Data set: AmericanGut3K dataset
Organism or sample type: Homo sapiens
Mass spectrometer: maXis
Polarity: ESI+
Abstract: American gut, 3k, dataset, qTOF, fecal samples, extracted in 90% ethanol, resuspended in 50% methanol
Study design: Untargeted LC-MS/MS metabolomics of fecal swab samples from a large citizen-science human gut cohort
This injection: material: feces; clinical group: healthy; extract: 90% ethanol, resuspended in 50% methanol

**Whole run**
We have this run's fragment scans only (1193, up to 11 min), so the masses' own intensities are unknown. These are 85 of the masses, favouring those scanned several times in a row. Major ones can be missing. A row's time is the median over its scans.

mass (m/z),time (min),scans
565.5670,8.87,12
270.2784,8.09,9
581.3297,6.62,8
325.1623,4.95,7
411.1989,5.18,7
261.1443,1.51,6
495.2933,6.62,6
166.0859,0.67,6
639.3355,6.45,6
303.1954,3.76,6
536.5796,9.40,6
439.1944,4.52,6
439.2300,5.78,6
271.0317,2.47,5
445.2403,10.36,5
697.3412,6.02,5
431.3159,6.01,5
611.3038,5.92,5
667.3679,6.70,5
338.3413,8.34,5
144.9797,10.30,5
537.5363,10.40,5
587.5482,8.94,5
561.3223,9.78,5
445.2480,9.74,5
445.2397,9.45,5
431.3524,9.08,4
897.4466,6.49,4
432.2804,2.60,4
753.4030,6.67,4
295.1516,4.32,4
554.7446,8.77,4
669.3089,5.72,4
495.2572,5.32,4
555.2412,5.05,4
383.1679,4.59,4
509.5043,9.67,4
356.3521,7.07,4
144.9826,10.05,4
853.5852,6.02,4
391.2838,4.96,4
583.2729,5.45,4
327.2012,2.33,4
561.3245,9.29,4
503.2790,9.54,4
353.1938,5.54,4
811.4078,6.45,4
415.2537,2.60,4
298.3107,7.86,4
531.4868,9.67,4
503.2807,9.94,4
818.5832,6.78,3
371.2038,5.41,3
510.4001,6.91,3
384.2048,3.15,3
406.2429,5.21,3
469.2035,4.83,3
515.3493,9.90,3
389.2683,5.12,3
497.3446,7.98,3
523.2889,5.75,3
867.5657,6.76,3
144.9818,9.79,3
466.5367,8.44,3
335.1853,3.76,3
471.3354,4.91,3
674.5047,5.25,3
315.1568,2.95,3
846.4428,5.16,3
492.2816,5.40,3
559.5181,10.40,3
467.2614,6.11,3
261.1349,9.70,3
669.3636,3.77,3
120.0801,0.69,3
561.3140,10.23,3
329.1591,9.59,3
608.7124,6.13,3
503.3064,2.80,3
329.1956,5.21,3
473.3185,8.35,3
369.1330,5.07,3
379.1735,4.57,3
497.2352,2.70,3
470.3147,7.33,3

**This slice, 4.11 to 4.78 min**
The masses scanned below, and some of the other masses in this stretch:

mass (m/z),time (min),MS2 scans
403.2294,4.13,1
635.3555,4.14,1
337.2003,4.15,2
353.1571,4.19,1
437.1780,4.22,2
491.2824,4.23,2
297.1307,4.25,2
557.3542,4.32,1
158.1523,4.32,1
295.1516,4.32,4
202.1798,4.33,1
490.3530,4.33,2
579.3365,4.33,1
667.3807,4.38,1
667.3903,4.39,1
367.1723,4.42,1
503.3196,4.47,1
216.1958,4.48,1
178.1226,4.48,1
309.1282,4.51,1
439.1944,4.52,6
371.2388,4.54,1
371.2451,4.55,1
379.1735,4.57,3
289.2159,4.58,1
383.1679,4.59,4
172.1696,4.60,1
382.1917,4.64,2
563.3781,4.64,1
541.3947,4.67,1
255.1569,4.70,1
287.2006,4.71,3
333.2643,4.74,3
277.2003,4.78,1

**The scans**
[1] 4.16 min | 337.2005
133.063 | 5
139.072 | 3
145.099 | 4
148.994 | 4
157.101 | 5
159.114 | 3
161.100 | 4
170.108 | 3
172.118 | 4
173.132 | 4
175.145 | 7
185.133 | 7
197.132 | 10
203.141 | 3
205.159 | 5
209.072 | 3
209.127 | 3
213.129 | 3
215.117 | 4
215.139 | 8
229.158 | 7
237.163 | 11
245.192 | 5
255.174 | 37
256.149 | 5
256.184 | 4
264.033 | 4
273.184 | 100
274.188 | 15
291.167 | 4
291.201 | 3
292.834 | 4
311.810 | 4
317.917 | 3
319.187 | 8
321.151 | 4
Ion C19H29O5+, likely [M+H]+ of C19H28O5; structure open. (p = 0.87).
Peaks: m/z 157.101 C12H13+; m/z 205.159 C14H21O+; m/z 229.158 C16H21O+; m/z 237.163 C18H21+; m/z 255.174 C18H23O+; m/z 273.184 C18H25O2+ loss of CH2O2 + H2O

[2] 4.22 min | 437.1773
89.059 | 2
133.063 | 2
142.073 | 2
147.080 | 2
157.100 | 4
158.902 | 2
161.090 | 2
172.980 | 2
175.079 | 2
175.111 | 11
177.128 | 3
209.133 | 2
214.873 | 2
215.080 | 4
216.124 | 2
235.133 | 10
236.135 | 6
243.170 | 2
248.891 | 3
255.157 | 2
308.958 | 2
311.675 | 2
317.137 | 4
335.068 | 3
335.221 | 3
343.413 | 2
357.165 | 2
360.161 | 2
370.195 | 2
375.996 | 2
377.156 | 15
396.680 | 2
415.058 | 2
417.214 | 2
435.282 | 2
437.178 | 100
Best ion formula, uncertain: C20H30NaO9+.

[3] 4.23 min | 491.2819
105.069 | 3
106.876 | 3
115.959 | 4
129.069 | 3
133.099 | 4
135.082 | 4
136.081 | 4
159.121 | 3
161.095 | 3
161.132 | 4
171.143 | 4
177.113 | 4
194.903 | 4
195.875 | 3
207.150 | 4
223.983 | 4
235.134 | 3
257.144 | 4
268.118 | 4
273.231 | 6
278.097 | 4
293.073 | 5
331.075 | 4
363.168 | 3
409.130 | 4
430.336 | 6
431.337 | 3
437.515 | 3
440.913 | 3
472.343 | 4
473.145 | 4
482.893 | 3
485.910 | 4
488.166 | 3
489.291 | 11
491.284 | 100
Best ion formula, uncertain: C22H44NaO10+. Another ion of the same compound would help confirm this.

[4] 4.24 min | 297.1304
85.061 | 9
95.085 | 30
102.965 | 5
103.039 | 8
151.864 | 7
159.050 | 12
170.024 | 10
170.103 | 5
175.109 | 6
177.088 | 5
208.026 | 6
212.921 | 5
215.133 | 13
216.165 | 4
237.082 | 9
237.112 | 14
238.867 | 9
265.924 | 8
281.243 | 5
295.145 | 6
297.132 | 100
Ion formula C13H22NaO6+; adduct and structure open. A better scan would help confirm this.

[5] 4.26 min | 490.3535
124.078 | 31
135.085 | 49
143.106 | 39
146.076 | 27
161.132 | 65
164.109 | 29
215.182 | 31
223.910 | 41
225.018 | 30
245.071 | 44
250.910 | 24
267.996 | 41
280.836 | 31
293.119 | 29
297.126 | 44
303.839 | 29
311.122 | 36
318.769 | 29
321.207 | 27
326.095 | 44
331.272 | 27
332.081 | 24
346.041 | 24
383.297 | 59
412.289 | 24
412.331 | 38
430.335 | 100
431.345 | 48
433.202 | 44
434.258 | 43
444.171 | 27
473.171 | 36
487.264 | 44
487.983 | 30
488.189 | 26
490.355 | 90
Best ion formula, uncertain: C29H48NO5+. Some main peaks are unassigned, so the spectrum may be mixed.

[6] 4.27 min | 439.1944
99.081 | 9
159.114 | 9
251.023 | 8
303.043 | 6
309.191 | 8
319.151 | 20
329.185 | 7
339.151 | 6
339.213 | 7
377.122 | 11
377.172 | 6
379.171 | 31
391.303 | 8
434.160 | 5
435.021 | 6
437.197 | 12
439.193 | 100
Best ion formula, uncertain: C20H32NaO9+. (p = 0.63).
Peaks: m/z 99.081 C6H11O+; m/z 309.191 C14H29O7+; m/z 319.151 C16H24NaO5+; m/z 339.213 C17H32NaO5+ loss of C3O4; m/z 379.171 C18H28NaO7+ loss of C2H4O2; m/z 439.193 C20H32NaO9+ precursor

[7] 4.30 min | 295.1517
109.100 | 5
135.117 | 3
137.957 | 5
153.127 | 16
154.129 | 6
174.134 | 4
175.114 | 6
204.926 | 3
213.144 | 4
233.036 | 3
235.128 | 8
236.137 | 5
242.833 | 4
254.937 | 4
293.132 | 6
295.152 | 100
Best ion formula, uncertain: C14H24NaO5+.

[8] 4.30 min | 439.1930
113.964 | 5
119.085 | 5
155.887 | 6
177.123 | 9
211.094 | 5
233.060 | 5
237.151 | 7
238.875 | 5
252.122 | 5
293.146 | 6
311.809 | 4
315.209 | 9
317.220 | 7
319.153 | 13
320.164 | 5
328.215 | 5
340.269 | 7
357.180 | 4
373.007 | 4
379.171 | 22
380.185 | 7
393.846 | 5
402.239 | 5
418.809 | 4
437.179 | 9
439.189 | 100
Precursor loses C2H4O2 to 379.171. Fragments with one fitting formula: 119.085 C9H11+.

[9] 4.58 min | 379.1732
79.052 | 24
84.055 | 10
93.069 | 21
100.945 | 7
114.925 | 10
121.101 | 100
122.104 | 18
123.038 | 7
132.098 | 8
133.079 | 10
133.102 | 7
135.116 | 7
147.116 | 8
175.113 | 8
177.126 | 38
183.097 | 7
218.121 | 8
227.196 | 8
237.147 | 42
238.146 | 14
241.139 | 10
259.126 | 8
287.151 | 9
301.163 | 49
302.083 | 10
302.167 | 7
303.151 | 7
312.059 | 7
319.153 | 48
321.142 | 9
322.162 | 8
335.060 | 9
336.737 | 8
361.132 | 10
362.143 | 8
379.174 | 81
Ion C18H28NaO7+, likely [M+Na]+ of C18H28O7; structure open. (p = 0.94). Class: Carboxylic acids and derivatives.
Peaks: m/z 93.069 C7H9+; m/z 121.101 C9H13+; m/z 133.102 C10H13+; m/z 135.116 C10H15+; m/z 147.116 C11H15+; m/z 177.126 C12H17O+; m/z 237.147 C14H21O3+; m/z 319.153 C18H23O5+; m/z 379.174 C18H28NaO7+ precursor

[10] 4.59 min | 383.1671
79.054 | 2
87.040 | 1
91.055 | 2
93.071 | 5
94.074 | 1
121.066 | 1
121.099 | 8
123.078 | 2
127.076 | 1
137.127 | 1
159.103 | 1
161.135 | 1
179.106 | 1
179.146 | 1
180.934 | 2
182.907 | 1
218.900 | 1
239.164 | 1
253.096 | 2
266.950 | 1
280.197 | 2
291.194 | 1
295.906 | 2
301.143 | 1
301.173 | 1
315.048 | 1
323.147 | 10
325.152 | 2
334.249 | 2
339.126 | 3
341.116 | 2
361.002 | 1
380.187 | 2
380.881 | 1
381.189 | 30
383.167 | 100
Best ion formula, uncertain: C17H28NaO8+.

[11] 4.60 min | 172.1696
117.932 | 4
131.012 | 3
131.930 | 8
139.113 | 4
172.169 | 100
Ion formula C10H22NO+; adduct and structure open.

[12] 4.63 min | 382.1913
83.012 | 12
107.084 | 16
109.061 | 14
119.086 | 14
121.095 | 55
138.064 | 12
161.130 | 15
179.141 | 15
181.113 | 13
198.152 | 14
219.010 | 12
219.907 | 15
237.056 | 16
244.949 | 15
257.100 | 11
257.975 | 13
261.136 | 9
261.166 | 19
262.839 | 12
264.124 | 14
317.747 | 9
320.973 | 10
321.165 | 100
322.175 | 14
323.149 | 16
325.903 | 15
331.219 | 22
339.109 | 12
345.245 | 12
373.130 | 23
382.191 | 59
Best ion formula, uncertain: C22H25FN3O2+. A better scan would help confirm this.

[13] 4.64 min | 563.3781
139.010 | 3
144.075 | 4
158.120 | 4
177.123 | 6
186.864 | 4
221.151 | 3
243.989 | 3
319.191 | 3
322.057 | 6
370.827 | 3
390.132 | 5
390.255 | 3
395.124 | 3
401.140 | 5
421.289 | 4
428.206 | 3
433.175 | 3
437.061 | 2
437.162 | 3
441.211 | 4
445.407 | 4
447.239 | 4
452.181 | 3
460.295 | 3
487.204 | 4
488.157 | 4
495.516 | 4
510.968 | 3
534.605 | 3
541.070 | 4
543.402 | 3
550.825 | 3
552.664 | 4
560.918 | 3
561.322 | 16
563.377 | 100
Best ion formula, uncertain: C27H56NaO10+. Another ion of the same compound would help confirm this.

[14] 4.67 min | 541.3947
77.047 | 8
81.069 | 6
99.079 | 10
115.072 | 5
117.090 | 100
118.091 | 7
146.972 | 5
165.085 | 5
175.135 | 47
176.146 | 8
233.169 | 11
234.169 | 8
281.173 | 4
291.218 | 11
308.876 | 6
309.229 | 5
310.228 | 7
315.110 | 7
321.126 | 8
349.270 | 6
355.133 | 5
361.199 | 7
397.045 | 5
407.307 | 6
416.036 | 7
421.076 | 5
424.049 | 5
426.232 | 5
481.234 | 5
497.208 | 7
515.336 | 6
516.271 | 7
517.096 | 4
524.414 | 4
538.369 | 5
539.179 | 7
Likely PPG (9), CC(O)COC(C)COC(C)COC(C)COC(C)COC(C)COC(C)COC(C)COC(C)CO (C27H56O10, [M+H]+). (p = 0.83). Class: Organooxygen compounds.
Ranked candidates for C27H56O10 [M+H]+: PPG (9), CC(O)COC(C)COC(C)COC(C)COC(C)COC(C)COC(C)COC(C)COC(C)CO, p=83%; none of these, p=17%
Peaks: m/z 81.069 C6H9+; m/z 117.090 C6H13O2+; m/z 281.173 C16H25O4+

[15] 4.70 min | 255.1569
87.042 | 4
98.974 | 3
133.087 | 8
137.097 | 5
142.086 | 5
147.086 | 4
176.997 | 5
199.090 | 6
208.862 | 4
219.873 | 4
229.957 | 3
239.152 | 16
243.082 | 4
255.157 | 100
Best ion formula, uncertain: C12H24NaO4+. A better scan would help confirm this.

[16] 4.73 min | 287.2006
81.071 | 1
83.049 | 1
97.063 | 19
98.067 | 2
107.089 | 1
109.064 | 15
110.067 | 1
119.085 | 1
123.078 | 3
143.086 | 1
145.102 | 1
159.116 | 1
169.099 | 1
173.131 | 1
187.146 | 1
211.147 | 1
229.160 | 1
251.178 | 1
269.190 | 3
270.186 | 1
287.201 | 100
[M+H]+ of C19H26O2; best candidate, uncertain: 4-Androstene-3,17-dione, CC12CCC3C(CCC4=CC(=O)CCC43C)C1CCC2=O.

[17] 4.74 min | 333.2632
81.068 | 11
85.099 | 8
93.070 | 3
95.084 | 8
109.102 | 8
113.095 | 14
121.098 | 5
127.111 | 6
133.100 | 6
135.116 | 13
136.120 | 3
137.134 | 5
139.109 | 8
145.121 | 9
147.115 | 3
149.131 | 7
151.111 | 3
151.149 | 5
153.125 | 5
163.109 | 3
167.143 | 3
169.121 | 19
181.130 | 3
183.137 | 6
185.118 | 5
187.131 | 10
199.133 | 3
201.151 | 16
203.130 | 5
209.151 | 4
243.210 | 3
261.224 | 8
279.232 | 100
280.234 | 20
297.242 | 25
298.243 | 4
Ion C18H37O5+, likely [M+H]+ of C18H36O5; structure open. (p = 0.98). Class: Fatty Acyls.
Ranked candidates for C18H36O5 [M+H]+: 10,11,12-trihydroxyoctadecanoic acid, CCCCCCC(O)C(O)C(O)CCCCCCCCC(=O)O, p=9%; 9,11,12-trihydroxyoctadecanoic acid, CCCCCCC(O)C(O)CC(O)CCCCCCCC(=O)O, p=4%; 9,10,12-trihydroxyoctadecanoic acid, CCCCCCC(O)CC(O)C(O)CCCCCCCC(=O)O, p=4%; Isophloionolic acid, O=C(O)CCCCCCCC(O)C(O)CCCCCCCCO, p=3%; none of these, p=80%
Peaks: m/z 109.102 C8H13+; m/z 127.111 C8H15O+; m/z 133.100 C10H13+; m/z 135.116 C10H15+; m/z 145.121 C8H17O2+; m/z 169.121 C10H17O2+; m/z 183.137 C11H19O2+; m/z 279.232 C18H31O2+ loss of 3 H2O; m/z 297.242 C18H33O3+ loss of 2 H2O

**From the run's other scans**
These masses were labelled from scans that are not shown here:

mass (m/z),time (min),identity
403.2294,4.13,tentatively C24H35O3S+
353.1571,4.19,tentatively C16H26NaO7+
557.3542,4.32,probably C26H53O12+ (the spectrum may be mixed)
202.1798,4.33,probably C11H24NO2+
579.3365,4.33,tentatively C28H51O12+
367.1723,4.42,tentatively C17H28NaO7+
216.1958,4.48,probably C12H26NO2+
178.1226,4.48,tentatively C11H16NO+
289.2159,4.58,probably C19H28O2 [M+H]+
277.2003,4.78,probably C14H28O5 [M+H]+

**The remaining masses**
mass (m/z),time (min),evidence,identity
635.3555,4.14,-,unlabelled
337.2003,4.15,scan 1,probably C19H28O5 [M+H]+
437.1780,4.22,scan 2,tentatively C20H30NaO9+
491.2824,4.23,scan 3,tentatively C22H44NaO10+
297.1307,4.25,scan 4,probably C13H22NaO6+
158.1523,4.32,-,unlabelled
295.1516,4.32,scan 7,tentatively C14H24NaO5+
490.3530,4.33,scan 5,tentatively C29H48NO5+ (the spectrum may be mixed)
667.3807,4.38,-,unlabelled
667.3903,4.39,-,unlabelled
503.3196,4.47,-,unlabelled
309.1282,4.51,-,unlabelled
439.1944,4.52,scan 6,tentatively C20H32NaO9+
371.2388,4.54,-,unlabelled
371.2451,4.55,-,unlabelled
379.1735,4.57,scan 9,probably C18H28O7 [M+Na]+
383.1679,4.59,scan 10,tentatively C17H28NaO8+
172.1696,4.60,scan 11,probably C10H22NO+
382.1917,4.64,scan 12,tentatively C22H25FN3O2+
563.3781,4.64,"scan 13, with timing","probably [M+Na]+ of the molecule that gives 541.3947 (likely PPG (9)), usually a lab contaminant"
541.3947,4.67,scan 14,"likely PPG (9), C27H56O10 [M+H]+, usually a lab contaminant"
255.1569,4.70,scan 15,tentatively C12H24NaO4+
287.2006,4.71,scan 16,"tentatively 4-Androstene-3,17-dione, C19H26O2 [M+H]+"
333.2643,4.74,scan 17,probably C18H36O5 [M+H]+

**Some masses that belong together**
- At 4.67 min, 2 masses probably come from one molecule, likely PPG (9) (C27H56O10), usually a lab contaminant: 541.3947 [M+H]+ and 563.3781 [M+Na]+.